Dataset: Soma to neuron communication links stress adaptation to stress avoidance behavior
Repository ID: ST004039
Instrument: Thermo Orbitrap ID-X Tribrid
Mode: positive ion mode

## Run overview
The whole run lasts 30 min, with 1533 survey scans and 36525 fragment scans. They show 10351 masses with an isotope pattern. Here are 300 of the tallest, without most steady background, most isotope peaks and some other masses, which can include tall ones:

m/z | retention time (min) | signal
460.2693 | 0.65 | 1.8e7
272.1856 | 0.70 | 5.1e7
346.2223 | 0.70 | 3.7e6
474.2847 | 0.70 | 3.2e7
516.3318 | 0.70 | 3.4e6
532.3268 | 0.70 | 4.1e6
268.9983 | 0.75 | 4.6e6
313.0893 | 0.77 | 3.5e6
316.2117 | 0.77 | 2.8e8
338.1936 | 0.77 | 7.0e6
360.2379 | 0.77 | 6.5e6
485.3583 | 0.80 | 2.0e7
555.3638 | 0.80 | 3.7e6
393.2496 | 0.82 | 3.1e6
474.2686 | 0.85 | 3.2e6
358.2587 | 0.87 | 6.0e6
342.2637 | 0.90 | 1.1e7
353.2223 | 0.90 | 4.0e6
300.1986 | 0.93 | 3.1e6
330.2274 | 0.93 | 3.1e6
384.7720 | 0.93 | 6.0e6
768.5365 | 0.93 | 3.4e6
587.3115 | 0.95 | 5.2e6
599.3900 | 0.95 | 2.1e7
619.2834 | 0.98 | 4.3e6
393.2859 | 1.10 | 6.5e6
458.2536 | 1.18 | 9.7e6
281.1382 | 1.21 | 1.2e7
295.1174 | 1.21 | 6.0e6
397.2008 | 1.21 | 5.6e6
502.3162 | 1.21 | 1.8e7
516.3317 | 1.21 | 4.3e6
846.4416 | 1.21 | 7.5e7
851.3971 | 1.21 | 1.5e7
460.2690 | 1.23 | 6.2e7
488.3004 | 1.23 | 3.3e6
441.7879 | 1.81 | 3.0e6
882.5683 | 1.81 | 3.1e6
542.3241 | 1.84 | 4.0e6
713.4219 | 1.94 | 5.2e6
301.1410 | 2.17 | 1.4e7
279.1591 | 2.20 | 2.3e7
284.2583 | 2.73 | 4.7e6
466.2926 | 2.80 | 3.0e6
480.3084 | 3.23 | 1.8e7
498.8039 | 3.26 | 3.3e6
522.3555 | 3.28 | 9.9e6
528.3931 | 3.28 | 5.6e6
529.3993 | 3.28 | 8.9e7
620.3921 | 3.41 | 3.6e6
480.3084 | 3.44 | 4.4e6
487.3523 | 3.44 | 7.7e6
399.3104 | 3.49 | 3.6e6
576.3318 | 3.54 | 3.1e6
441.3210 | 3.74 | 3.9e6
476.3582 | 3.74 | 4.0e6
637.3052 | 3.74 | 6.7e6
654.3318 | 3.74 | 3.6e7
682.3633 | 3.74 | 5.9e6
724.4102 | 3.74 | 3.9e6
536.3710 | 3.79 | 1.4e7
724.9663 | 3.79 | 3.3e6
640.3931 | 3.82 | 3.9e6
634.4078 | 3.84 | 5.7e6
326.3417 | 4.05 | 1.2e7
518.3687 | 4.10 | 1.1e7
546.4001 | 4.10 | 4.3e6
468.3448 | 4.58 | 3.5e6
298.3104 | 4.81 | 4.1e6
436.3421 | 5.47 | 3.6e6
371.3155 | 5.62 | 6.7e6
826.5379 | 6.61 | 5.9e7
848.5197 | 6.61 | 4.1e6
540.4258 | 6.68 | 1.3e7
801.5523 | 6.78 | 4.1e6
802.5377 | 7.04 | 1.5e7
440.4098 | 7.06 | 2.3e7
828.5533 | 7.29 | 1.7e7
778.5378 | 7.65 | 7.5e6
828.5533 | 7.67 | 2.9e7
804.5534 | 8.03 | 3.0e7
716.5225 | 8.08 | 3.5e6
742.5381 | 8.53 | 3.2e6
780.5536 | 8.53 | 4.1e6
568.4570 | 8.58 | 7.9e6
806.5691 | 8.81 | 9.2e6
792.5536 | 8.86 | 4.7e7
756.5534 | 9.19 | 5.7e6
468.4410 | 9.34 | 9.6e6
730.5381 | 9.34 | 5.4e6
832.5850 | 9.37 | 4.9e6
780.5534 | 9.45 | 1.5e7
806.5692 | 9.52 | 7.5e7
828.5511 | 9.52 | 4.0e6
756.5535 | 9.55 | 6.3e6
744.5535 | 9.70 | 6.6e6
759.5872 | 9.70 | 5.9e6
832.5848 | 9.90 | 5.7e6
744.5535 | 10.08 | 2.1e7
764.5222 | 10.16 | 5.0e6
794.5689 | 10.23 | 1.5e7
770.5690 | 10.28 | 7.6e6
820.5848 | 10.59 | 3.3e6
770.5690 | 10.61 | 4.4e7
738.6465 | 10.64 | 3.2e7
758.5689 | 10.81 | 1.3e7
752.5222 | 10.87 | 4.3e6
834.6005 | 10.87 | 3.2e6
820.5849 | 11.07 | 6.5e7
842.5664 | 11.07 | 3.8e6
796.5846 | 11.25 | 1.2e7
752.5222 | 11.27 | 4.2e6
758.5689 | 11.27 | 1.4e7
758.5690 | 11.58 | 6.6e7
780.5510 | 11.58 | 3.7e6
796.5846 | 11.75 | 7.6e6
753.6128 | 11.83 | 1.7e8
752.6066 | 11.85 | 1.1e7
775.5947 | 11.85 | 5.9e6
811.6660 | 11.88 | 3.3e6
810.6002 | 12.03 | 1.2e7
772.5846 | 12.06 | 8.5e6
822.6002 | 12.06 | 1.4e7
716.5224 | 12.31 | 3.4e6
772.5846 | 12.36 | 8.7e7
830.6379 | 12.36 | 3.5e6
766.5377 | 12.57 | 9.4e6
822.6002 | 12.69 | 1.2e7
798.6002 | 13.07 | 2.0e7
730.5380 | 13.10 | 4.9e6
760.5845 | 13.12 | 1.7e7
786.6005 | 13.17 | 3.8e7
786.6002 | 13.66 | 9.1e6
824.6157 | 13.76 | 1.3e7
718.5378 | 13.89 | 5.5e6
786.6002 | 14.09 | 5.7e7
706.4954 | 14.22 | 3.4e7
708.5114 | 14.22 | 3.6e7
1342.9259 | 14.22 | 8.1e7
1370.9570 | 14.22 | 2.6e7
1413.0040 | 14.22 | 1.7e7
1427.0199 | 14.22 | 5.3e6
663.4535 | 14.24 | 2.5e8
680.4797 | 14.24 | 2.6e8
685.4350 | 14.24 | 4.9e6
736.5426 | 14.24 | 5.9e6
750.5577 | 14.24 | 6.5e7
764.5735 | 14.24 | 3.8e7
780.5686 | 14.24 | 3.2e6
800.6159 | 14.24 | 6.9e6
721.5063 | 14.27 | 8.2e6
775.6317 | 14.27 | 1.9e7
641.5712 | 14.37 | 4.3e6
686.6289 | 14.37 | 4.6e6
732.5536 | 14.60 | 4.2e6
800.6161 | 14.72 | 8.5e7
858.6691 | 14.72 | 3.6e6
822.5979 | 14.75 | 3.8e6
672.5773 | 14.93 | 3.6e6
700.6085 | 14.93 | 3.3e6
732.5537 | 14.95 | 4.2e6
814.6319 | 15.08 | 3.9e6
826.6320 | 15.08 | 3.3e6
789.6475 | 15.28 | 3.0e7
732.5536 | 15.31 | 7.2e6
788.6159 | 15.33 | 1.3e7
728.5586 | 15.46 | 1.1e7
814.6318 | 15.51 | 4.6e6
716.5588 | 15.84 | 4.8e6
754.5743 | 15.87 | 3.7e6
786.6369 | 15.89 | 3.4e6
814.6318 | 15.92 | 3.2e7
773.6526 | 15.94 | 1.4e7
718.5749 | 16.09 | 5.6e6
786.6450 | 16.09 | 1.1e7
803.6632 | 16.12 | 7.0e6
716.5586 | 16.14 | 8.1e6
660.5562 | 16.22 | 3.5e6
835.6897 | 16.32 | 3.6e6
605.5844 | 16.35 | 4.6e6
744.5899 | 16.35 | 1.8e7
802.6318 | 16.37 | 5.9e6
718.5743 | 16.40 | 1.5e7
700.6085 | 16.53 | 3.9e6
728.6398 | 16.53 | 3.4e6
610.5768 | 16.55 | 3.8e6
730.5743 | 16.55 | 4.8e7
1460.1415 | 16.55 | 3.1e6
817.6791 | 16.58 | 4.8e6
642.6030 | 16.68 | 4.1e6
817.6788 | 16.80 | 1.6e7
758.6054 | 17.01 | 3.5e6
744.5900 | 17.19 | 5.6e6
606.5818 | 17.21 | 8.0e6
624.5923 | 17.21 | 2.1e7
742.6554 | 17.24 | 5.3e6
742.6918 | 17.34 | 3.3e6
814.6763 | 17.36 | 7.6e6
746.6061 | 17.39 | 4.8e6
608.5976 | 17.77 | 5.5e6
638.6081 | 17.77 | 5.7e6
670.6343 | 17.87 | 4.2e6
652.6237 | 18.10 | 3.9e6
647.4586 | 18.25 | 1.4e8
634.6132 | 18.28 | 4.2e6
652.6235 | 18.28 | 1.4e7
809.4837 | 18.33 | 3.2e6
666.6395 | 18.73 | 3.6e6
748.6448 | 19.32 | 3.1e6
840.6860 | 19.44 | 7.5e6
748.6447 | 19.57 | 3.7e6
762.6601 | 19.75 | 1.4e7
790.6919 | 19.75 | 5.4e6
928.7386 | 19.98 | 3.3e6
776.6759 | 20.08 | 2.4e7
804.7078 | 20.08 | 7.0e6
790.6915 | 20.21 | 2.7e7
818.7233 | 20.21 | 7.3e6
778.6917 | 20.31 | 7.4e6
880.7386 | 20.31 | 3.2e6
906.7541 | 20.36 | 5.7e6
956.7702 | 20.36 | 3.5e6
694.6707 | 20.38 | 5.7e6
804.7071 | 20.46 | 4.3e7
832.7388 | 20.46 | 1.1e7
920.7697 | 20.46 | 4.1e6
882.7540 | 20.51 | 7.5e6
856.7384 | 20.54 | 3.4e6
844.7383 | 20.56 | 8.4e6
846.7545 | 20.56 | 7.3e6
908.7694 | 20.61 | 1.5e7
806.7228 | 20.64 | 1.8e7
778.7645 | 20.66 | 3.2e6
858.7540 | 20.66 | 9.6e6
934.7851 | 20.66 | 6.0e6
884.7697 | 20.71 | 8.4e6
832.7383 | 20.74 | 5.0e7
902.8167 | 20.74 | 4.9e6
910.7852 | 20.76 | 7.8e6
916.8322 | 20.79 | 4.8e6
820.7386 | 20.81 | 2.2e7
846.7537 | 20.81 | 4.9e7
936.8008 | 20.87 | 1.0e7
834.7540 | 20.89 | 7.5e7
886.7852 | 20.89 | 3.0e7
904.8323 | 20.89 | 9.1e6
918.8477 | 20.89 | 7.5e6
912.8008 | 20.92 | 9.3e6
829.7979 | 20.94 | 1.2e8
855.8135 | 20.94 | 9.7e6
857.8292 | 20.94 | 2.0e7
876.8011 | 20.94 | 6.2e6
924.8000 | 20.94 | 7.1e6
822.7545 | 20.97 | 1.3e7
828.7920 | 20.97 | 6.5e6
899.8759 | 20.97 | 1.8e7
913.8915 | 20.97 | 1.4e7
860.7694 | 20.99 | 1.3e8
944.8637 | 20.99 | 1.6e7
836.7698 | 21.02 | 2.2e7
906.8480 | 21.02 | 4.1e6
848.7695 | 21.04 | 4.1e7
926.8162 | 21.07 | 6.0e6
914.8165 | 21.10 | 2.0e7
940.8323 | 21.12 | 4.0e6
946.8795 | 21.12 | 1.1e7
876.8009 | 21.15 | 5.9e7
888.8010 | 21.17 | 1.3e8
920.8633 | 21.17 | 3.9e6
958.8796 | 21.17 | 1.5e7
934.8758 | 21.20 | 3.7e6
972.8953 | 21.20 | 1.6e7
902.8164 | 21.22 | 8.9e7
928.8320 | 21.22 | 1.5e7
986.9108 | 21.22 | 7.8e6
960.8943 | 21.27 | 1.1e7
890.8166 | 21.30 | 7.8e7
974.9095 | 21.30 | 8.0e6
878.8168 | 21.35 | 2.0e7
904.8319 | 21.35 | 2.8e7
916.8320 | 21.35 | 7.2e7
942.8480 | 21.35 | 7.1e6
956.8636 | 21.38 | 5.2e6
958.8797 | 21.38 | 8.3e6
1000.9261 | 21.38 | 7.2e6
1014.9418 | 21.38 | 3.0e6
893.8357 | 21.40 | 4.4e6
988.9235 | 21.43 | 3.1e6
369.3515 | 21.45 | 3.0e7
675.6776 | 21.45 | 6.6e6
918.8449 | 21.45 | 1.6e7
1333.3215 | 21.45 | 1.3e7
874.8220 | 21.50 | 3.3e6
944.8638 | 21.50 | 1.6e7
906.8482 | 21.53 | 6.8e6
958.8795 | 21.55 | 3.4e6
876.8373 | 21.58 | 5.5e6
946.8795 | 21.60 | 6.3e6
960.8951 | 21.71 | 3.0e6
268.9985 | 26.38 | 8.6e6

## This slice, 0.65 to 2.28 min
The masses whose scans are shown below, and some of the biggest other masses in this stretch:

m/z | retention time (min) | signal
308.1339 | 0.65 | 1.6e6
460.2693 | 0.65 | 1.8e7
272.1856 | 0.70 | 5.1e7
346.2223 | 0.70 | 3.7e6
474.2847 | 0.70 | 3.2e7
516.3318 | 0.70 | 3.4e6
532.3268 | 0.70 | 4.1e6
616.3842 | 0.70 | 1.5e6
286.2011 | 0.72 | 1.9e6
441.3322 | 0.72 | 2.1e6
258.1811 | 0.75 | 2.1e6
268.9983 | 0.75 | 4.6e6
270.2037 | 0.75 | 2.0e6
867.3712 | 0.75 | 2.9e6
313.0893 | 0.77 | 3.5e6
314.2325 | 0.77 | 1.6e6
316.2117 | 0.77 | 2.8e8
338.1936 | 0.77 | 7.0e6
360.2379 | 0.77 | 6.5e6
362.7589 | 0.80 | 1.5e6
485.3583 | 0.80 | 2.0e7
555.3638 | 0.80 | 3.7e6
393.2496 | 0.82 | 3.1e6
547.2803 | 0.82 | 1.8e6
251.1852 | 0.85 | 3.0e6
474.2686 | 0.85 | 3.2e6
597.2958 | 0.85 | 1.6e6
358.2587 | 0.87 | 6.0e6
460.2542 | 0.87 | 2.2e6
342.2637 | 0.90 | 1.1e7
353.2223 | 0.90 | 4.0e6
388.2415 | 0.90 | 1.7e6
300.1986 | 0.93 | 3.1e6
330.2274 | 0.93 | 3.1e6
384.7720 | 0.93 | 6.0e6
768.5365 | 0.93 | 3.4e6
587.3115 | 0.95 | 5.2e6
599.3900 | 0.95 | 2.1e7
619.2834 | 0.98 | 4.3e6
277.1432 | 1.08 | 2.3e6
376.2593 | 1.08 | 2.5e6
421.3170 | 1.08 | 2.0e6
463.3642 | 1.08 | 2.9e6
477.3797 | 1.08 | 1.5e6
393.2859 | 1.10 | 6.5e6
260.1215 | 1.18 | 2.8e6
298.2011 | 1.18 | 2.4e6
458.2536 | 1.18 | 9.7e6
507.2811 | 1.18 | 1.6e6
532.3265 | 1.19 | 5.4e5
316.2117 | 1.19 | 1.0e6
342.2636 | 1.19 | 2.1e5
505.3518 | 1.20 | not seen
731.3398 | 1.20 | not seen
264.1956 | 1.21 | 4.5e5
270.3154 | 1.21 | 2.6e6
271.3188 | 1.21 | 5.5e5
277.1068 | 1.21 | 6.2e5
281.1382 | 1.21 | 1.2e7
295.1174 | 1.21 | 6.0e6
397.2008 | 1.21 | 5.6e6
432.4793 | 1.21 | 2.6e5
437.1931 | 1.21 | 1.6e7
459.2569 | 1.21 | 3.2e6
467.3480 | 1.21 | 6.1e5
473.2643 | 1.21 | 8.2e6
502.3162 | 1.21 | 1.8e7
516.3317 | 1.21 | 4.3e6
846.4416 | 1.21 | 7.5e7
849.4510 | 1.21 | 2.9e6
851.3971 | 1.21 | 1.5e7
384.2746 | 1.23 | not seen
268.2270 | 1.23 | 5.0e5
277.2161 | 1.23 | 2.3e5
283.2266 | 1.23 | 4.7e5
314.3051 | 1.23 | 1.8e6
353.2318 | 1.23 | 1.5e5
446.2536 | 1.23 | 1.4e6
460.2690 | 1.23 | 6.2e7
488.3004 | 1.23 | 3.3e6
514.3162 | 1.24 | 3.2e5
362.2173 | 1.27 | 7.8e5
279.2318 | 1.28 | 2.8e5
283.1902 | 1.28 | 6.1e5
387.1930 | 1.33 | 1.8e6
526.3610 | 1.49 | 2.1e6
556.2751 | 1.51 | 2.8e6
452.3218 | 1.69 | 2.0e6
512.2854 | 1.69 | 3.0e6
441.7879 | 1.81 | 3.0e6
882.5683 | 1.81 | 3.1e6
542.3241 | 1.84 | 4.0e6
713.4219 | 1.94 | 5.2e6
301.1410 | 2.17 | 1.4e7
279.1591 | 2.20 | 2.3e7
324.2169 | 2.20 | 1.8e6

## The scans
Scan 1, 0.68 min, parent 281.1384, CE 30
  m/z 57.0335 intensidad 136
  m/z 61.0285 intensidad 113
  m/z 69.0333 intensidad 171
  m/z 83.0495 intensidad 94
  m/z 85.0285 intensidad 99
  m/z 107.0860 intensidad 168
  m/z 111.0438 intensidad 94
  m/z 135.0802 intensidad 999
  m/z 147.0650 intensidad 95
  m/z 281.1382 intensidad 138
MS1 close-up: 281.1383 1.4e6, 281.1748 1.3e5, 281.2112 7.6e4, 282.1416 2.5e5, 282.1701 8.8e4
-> Composition C15H21O5+; not identified further.
Fragment ions: 57.0335 = C3H5O+ | 61.0285 = C2H5O2+ | 69.0333 = C4H5O+ | 83.0495 = C5H7O+ | 85.0285 = C4H5O2+ | 107.0860 = C8H11+ | 111.0438 = C6H7O2+ | 135.0802 = C9H11O+ | 147.0650 = C6H11O4+ | 281.1382 = precursor
Candidates for C15H22O6 [M+H-H2O]+, with the chance of each: Cc1ccc(C2OC(CO)C(O)C(C(O)CO)O2)cc1C, p=27% | Cc1ccc(C2OCC(O)C(C(O)C(O)CO)O2)cc1C, p=9% | Cc1ccc(C2OCC(O)C(C(O)C(O)CO)O2)c(C)c1, p=7% | something else, p=57%

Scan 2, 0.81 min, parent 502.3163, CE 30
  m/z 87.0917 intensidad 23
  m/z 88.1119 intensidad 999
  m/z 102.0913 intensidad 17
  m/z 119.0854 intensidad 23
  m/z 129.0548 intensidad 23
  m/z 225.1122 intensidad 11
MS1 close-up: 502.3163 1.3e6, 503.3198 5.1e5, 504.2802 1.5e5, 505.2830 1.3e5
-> The ion is best explained as C29H44NO6+.

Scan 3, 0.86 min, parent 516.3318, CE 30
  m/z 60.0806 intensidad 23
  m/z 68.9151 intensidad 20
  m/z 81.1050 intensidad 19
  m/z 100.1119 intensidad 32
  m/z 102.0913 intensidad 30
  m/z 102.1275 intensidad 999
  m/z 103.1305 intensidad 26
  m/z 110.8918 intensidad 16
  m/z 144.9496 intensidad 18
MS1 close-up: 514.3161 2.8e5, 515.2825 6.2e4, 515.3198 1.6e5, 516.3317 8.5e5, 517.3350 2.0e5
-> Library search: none. Ranked ion formulas (unconfirmed): C30H46NO6+ 0.86. Fragments with one fitting formula: 102.1275 C6H16N+.

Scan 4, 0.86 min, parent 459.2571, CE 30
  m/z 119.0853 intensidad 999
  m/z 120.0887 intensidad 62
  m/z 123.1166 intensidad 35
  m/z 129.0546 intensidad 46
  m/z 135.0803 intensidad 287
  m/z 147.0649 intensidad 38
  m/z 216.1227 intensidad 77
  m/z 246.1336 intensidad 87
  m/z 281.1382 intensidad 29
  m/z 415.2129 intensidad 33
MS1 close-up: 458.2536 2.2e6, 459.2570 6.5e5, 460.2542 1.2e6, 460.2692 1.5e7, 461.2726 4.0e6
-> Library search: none. No confident formula. Fragments with one fitting formula: 135.0803 C9H11O+, 119.0853 C9H11+.

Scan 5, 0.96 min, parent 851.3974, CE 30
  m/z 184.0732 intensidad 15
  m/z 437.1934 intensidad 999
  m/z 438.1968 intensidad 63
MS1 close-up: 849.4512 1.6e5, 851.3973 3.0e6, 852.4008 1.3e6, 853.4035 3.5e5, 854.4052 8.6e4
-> Ion formula probably C48H60NaO12+.
Fragment ions: 437.1934 = C24H30NaO6+

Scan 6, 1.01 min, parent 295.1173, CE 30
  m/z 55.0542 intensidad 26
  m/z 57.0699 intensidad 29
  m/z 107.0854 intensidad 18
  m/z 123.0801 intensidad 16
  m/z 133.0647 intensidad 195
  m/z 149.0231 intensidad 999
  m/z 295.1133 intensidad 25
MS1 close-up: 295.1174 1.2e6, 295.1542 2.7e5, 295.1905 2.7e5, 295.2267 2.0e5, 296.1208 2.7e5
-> Ion formula probably C15H19O6+.
Fragment ions: 133.0647 = C9H9O+ | 149.0231 = C8H5O3+

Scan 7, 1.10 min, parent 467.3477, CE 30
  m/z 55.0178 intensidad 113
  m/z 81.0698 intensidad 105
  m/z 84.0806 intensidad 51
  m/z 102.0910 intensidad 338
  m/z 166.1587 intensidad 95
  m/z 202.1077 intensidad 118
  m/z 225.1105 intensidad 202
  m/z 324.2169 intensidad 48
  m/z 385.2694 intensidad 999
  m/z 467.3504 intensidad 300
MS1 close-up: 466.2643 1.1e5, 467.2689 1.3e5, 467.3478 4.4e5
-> Ion formula probably C26H47N2O5+. This ion alone may not settle the call.
Fragment ions: 55.0178 = C3H3O+ | 81.0698 = C6H9+ | 84.0806 = C5H10N+ | 102.0910 = C5H12NO+ | 166.1587 = C11H20N+ | 202.1077 = C9H16NO4+ | 324.2169 = C18H30NO4+ | 385.2694 = C20H37N2O5+ | 467.3504 = precursor

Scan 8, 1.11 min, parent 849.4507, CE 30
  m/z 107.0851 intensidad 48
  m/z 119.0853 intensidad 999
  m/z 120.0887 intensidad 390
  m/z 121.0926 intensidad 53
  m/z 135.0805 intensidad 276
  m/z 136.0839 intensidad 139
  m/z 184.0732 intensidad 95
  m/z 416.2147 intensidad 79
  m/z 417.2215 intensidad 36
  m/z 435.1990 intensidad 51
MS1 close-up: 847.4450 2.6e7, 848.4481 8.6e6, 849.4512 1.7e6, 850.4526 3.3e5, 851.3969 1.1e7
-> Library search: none. No confident formula. Fragments with one fitting formula: 135.0805 C9H11O+, 119.0853 C9H11+.

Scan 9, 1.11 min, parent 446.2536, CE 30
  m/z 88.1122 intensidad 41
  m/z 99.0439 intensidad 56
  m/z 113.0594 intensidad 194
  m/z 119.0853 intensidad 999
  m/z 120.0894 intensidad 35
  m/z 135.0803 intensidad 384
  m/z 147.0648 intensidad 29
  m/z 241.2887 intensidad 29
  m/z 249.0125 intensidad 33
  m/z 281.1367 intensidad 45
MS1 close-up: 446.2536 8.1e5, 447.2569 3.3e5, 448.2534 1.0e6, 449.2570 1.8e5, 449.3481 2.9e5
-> Ion C25H36NO6+, likely [M+NH4]+ of C25H32O6; structure open.
Fragment ions: 99.0439 = C5H7O2+ | 113.0594 = C6H9O2+ | 119.0853 = C9H11+ | 135.0803 = C9H11O+
Candidates for C25H32O6 [M+NH4]+, with the chance of each: Cc1ccc(C2OC(C(O)CO)C3OC(c4ccc(C)c(C)c4)OC(C)C3O2)cc1C, p=13% | Cc1ccc(C2OC3COC(c4ccc(C(C)C)cc4)OC3C(C(O)CO)O2)cc1C, p=9% | Cc1ccc(C2OCC3OC(c4ccc(C(C)C)cc4)OC(C(O)CO)C3O2)cc1C, p=5% | something else, p=73%

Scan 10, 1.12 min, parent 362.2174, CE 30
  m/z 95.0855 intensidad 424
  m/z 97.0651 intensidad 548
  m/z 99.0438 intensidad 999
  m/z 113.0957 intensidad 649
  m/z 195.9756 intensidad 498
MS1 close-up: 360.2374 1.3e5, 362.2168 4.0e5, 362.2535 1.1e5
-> Composition C17H32NO7+; not identified further. A better scan would help confirm this.
Fragment ions: 95.0855 = C7H11+ | 97.0651 = C6H9O+ | 99.0438 = C5H7O2+ | 113.0957 = C7H13O+
Candidates for C17H28O7 [M+NH4]+, with the chance of each: [6-oxo-6-(2-prop-2-enoyloxyethoxy)hexyl] 6-hydroxyhexanoate, C=CC(=O)OCCOC(=O)CCCCCOC(=O)CCCCCO, p=10% | C=CC(=O)OCCCOC(C1COC(C)(C)O1)C1COC(C)(C)O1, p=4% | something else, p=86%

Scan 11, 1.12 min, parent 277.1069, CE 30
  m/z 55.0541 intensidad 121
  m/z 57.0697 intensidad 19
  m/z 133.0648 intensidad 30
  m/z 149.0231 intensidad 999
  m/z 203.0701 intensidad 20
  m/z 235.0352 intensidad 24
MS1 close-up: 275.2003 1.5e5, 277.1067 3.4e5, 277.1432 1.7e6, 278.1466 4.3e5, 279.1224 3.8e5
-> Composition C15H17O5+; not identified further.
Fragment ions: 55.0541 = C4H7+ | 149.0231 = C8H5O3+

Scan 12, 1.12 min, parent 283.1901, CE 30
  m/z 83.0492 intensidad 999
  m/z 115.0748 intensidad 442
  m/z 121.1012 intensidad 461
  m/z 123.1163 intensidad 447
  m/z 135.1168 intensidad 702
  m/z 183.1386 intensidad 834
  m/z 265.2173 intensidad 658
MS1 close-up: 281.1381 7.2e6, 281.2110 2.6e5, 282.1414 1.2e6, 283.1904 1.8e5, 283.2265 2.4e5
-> Ion formula probably C16H27O4+. The spectrum may be mixed.
Fragment ions: 83.0492 = C5H7O+ | 115.0748 = C6H11O2+ | 121.1012 = C9H13+ | 123.1163 = C9H15+ | 135.1168 = C10H15+ | 183.1386 = C11H19O2+
Candidates for C16H26O4 [M+H]+, with the chance of each: 3-butanoyl-5-hexyl-4-methoxy-5-methylfuran-2-one, CCCCCCC1(C)OC(=O)C(C(=O)CCC)=C1OC, p=22% | something else, p=78%

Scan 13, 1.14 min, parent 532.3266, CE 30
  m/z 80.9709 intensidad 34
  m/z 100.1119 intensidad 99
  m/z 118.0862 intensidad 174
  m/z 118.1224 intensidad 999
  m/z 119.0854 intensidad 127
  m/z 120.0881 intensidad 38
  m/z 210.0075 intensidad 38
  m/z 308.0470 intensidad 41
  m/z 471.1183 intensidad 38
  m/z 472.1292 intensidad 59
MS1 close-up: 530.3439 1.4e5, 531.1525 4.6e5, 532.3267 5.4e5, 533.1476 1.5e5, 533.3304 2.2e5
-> Ion formula probably C30H46NO7+. This ion alone may not settle the call.
Fragment ions: 100.1119 = C6H14N+ | 118.0862 = C5H12NO2+ | 118.1224 = C6H16NO+ | 119.0854 = C9H11+

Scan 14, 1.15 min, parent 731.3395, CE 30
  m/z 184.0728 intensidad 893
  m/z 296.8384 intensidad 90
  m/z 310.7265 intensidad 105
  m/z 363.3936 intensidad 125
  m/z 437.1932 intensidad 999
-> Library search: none. Ranked ion formulas (unconfirmed): C40H52NaO11+ 0.33.

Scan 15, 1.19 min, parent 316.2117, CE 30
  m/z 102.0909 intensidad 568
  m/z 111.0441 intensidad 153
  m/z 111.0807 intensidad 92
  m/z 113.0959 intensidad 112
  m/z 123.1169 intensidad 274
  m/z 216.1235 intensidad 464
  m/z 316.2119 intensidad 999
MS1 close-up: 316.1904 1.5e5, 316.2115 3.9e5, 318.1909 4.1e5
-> [M+H]+ of C16H29NO5; best candidate, uncertain: COC(=O)CCC(=O)OCCN1C(C)(C)CC(O)CC1(C)C.
Fragment ions: 102.0909 = C5H12NO+ | 111.0441 = C6H7O2+ | 111.0807 = C7H11O+ | 113.0959 = C7H13O+ | 123.1169 = C9H15+ | 216.1235 = C10H18NO4+ | 316.2119 = precursor
Candidates for C16H29NO5 [M+H]+, with the chance of each: COC(=O)CCC(=O)OCCN1C(C)(C)CC(O)CC1(C)C, p=60% | C=C(CC(=O)OC)OOCCN1C(C)(C)CC(O)CC1(C)C, p=7% | something else, p=33%

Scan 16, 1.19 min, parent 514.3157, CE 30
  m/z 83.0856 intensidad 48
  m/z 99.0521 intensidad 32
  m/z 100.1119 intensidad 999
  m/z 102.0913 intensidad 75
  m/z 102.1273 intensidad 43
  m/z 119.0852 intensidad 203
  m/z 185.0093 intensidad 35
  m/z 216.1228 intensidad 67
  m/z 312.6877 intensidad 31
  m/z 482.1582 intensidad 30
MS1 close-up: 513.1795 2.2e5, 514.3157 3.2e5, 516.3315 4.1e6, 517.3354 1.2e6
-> Ion formula probably C30H44NO6+.
Fragment ions: 83.0856 = C6H11+ | 100.1119 = C6H14N+ | 102.0913 = C5H12NO+ | 102.1273 = C6H16N+ | 119.0852 = C9H11+ | 216.1228 = C10H18NO4+

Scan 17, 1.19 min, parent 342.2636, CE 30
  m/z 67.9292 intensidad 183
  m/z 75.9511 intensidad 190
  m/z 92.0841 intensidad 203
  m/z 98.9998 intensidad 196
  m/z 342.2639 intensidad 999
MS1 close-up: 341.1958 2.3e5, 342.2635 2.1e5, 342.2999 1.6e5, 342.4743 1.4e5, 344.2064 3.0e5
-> Ion formula probably C19H36NO4+. A better scan would help confirm this. The spectrum may be mixed.

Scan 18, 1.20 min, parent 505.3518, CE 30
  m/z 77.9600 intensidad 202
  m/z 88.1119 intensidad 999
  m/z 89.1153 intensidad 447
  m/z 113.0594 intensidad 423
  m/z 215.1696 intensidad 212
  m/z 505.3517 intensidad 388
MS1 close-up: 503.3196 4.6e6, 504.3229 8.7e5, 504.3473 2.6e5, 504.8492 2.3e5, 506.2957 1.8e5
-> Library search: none. No confident formula. Fragments with one fitting formula: 113.0594 C6H9O2+, 88.1119 C5H14N+.

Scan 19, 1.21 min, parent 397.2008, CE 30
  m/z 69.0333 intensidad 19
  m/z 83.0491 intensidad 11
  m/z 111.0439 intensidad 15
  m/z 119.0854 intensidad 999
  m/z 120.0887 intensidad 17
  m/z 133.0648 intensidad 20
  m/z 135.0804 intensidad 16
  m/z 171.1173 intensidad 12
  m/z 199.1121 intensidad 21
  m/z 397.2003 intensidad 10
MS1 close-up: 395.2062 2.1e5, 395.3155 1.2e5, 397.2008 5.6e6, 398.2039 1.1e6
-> Composition C24H29O5+; not identified further.
Fragment ions: 119.0854 = C9H11+ | 397.2003 = precursor
Candidates for C24H30O6 [M+H-H2O]+, with the chance of each: Dimethyldibenzylidene sorbitol, Cc1ccc(C2OC3COC(c4ccc(C)c(C)c4)OC3C(C(O)CO)O2)cc1C, p=21% | Cc1ccc(C)c(C2OC3COC(c4cc(C)ccc4C)OC3C(C(O)CO)O2)c1, p=7% | something else, p=72%

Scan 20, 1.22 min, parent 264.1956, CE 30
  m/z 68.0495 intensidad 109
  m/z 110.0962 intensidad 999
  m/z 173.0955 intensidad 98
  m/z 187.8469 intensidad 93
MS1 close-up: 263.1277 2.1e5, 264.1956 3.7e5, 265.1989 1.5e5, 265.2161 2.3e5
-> Composition C16H26NO2+; not identified further.
Fragment ions: 68.0495 = C4H6N+ | 110.0962 = C7H12N+

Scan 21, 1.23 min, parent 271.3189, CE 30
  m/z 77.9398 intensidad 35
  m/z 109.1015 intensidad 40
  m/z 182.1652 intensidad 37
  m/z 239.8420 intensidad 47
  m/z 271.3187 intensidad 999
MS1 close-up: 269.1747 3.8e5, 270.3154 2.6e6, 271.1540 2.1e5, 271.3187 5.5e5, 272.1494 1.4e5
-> Ion formula probably C18H40N+. What was isolated is the M+1 isotope of that ion.

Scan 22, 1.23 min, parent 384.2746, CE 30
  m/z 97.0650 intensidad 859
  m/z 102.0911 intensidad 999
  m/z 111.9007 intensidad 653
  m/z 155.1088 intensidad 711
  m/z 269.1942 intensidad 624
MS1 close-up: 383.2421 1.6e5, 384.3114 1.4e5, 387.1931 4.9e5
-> Ion formula probably C21H38NO5+.

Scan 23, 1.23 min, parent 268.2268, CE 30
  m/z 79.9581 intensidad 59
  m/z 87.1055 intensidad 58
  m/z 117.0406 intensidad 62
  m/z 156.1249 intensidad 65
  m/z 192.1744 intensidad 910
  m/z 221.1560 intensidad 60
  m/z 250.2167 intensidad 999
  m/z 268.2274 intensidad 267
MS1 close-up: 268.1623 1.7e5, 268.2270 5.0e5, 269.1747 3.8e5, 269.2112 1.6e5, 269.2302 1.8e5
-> Ion formula probably C16H30NO2+.
Fragment ions: 192.1744 = C13H22N+ | 250.2167 = C16H28NO+ | 268.2274 = precursor

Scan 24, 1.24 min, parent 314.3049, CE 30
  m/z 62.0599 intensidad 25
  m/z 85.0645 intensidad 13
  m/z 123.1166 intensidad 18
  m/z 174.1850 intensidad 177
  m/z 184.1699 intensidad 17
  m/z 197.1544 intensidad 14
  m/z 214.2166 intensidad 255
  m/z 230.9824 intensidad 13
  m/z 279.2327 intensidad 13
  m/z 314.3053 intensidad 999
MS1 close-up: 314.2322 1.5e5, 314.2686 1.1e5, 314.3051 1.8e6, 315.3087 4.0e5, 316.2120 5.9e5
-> Ion C19H40NO2+, likely [M+H]+ of C19H39NO2; structure open.
Fragment ions: 62.0599 = C2H8NO+ | 85.0645 = C5H9O+ | 123.1166 = C9H15+ | 174.1850 = C10H24NO+ | 184.1699 = C11H22NO+ | 214.2166 = C13H28NO+ | 314.3053 = precursor

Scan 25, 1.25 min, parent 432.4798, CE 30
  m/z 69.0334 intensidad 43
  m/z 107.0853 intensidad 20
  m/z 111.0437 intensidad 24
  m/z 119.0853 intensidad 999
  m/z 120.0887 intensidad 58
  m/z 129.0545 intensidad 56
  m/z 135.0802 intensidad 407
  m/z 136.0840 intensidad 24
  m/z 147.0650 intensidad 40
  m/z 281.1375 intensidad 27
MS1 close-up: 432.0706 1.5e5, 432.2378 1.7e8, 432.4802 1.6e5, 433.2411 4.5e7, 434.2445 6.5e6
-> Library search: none. No confident formula. Fragments with one fitting formula: 135.0802 C9H11O+, 129.0545 C6H9O3+, 119.0853 C9H11+. The spectrum may be mixed.

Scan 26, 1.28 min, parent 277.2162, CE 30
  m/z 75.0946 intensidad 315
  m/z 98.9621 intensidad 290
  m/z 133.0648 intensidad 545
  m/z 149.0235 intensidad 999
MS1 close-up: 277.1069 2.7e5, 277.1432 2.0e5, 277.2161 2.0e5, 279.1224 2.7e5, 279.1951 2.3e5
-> Composition C18H29O2+; not identified further. This ion alone may not settle the call. Some main peaks are unassigned, so the spectrum may be mixed. The spectrum may be mixed.

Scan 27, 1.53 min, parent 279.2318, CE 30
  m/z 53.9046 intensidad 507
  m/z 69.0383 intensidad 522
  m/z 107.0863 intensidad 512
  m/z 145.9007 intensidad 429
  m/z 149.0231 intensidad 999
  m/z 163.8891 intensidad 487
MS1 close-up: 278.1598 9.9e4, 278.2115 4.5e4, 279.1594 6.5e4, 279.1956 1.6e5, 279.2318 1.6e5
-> Ion formula probably C18H31O2+. A better scan would help confirm this. Some main peaks are unassigned, so the spectrum may be mixed. The spectrum may be mixed.

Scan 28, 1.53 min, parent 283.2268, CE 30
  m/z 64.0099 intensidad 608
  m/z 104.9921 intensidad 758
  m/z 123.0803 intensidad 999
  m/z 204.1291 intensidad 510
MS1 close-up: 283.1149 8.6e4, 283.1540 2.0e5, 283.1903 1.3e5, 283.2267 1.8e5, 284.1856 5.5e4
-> Ion formula probably C17H31O3+. A better scan would help confirm this. Some main peaks are unassigned, so the spectrum may be mixed. The spectrum may be mixed.

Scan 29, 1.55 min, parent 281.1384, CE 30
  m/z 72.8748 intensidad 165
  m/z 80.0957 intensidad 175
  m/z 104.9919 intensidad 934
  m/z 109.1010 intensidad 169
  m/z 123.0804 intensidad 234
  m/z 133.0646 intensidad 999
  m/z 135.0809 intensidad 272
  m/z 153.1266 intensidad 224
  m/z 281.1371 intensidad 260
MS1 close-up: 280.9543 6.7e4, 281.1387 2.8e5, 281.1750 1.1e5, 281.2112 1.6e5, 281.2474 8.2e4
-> Ion formula probably C15H21O5+. The spectrum may be mixed.
Fragment ions: 109.1010 = C8H13+ | 123.0804 = C8H11O+ | 133.0646 = C9H9O+ | 135.0809 = C9H11O+ | 153.1266 = C10H17O+ | 281.1371 = precursor

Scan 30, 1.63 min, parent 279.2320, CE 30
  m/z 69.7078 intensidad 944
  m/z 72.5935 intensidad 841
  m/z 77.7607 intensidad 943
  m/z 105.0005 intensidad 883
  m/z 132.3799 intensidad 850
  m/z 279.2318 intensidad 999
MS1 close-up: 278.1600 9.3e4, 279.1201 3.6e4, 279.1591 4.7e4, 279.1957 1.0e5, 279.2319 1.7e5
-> Ion formula probably C18H31O2+. A better scan would help confirm this. Some main peaks are unassigned, so the spectrum may be mixed. The spectrum may be mixed.

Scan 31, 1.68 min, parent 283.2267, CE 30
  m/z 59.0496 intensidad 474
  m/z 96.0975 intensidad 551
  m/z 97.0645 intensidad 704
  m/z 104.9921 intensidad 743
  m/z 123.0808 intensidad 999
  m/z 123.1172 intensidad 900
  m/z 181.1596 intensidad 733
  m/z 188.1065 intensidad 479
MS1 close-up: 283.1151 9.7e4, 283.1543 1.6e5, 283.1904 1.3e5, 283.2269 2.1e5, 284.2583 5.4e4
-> Ion formula probably C17H31O3+. The spectrum may be mixed.
Fragment ions: 59.0496 = C3H7O+ | 97.0645 = C6H9O+ | 123.0808 = C8H11O+ | 123.1172 = C9H15+

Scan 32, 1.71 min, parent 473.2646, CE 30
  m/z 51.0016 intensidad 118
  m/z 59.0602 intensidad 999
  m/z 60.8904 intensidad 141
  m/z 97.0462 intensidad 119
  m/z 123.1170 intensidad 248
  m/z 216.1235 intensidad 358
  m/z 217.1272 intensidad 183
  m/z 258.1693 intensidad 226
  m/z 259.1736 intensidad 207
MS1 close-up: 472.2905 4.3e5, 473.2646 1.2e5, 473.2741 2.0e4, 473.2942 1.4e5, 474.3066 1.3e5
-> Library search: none. No confident formula. Fragments with one fitting formula: 123.1170 C9H15+, 59.0602 C2H7N2+. The spectrum may be mixed.

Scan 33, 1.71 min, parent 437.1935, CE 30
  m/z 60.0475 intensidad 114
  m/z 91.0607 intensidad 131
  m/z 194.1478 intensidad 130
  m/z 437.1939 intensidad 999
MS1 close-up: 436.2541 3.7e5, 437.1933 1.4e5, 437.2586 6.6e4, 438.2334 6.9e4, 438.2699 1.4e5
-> This mass peaks at the same time as that of scan 5, whose fragments include this mass, so it may be a piece formed before the scan. Without that clue: Ion formula probably C24H30NaO6+. A better scan would help confirm this. The spectrum may be mixed.

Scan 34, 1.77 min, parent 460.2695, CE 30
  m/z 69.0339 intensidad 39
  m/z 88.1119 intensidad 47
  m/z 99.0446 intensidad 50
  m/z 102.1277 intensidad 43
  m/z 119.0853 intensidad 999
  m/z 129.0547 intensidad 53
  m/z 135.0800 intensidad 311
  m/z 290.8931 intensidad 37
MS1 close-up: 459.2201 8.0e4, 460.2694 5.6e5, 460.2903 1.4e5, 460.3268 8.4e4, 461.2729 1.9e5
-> Ion formula probably C26H38NO6+. A better scan would help confirm this.
Fragment ions: 88.1119 = C5H14N+ | 99.0446 = C5H7O2+ | 102.1277 = C6H16N+ | 119.0853 = C9H11+ | 129.0547 = C6H9O3+ | 135.0800 = C9H11O+

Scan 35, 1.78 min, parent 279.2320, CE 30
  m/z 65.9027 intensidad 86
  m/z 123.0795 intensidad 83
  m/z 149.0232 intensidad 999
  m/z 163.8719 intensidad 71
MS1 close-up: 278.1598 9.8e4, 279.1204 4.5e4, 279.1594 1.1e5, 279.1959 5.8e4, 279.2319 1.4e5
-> Composition C18H31O2+; not identified further. A better scan would help confirm this. Some main peaks are unassigned, so the spectrum may be mixed. The spectrum may be mixed.

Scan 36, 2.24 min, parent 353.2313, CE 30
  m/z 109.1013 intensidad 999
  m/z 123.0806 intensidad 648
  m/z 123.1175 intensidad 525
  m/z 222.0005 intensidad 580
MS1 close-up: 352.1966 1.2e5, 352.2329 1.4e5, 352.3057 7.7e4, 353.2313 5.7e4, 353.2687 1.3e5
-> Composition C20H33O5+; not identified further. A better scan would help confirm this. The spectrum may be mixed.
Fragment ions: 109.1013 = C8H13+ | 123.0806 = C8H11O+ | 123.1175 = C9H15+

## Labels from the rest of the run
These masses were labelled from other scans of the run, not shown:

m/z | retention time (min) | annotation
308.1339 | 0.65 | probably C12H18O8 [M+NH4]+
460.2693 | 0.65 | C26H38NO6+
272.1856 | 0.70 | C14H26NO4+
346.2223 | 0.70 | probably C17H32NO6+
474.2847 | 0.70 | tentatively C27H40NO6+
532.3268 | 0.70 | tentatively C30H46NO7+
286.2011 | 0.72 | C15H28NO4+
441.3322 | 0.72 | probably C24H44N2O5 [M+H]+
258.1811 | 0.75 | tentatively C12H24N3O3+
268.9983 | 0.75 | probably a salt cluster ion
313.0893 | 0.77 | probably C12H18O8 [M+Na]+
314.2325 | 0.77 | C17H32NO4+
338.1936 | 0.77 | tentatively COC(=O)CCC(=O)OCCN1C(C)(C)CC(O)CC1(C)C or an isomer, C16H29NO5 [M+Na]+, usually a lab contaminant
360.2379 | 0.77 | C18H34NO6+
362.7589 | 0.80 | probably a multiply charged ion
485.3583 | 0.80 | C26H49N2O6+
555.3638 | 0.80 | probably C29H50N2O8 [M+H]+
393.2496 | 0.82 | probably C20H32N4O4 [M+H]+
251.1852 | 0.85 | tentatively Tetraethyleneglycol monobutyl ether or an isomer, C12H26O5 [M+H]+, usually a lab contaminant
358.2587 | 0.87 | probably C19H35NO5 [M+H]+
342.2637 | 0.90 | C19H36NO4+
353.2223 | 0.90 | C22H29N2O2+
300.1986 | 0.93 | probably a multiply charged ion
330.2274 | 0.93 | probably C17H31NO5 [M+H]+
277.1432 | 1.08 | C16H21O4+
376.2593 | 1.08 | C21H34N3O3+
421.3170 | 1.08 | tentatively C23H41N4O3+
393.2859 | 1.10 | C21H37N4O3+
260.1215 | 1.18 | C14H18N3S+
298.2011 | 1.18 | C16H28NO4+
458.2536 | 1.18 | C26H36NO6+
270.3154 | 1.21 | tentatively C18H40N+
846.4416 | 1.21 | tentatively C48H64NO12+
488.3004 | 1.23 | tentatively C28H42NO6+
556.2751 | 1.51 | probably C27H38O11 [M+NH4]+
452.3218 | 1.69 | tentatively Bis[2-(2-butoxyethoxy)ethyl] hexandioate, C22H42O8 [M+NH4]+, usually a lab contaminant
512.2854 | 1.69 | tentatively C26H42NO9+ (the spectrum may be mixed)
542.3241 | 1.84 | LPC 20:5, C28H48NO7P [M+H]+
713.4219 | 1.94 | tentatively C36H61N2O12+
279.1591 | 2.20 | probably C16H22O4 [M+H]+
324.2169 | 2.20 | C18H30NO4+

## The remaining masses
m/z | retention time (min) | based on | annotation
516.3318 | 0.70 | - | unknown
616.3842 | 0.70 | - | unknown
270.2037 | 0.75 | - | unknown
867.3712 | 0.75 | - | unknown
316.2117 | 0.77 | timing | probably [M+H]+ of the molecule that gives 338.1936 (tentatively COC(=O)CCC(=O)OCCN1C(C)(C)CC(O)CC1(C)C or an isomer), usually a lab contaminant
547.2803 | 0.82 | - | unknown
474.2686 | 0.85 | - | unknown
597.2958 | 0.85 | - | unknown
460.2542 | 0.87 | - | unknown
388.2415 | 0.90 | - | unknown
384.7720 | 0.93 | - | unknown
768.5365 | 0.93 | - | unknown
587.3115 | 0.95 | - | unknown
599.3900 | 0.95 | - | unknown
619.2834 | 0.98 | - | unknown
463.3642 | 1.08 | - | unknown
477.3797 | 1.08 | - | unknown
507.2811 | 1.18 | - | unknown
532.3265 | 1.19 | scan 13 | tentatively C30H46NO7+
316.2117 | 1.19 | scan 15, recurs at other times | tentatively COC(=O)CCC(=O)OCCN1C(C)(C)CC(O)CC1(C)C, C16H29NO5 [M+H]+, usually a lab contaminant (perhaps background, or a peak's tail)
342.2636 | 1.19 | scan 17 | tentatively C19H36NO4+ (the spectrum may be mixed)
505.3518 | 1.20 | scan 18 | unknown
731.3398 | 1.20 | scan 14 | unknown
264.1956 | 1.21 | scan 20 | C16H26NO2+
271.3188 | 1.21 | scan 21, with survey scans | probably an isotope peak of 270.3154
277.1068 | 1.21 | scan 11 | C15H17O5+
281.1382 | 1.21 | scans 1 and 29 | C15H21O5+
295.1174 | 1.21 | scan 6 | tentatively C15H19O6+
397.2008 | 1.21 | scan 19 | C24H29O5+
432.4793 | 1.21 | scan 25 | unknown
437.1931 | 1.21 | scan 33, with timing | C24H30NaO6+, probably an in-source fragment of the molecule that gives 851.3971 (tentatively C48H60NaO12+)
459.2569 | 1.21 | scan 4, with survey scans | probably an isotope peak of 458.2536
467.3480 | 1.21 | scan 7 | tentatively C26H47N2O5+
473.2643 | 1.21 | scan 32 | unknown
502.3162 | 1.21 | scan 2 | C29H44NO6+
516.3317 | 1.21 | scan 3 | unknown
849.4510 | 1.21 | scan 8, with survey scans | probably an isotope peak of 846.4416
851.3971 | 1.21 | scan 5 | tentatively C48H60NaO12+
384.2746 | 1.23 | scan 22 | tentatively C21H38NO5+ (not in the survey scan, so doubtful)
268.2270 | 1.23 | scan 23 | tentatively C16H30NO2+
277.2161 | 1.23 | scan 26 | probably C18H29O2+ (the spectrum may be mixed)
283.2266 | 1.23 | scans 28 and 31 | tentatively C17H31O3+ (the spectrum may be mixed)
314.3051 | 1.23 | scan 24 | probably C19H39NO2 [M+H]+
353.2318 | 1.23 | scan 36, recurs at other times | probably C20H33O5+ (the spectrum may be mixed) (perhaps background, or a peak's tail)
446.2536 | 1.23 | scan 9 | probably C25H32O6 [M+NH4]+
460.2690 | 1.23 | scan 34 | tentatively C26H38NO6+
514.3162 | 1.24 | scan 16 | tentatively C30H44NO6+
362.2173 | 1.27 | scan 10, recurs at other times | probably C17H32NO7+ (perhaps background, or a peak's tail)
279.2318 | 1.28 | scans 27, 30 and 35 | tentatively C18H31O2+ (the spectrum may be mixed)
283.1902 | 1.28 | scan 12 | tentatively C16H27O4+ (the spectrum may be mixed)
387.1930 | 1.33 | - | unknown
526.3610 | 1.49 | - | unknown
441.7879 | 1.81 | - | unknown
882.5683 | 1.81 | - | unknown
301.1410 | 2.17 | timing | probably [M+Na]+ of the molecule that gives 279.1591 (C16H22O4)

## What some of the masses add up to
- At 0.77 min, 2 masses probably come from one molecule, tentatively COC(=O)CCC(=O)OCCN1C(C)(C)CC(O)CC1(C)C or an isomer (C16H29NO5), usually a lab contaminant: 338.1936 [M+Na]+ and 316.2117 [M+H]+.
- At 2.20 min, 2 masses probably come from one molecule, C16H22O4: 279.1591 [M+H]+ and 301.1410 [M+Na]+.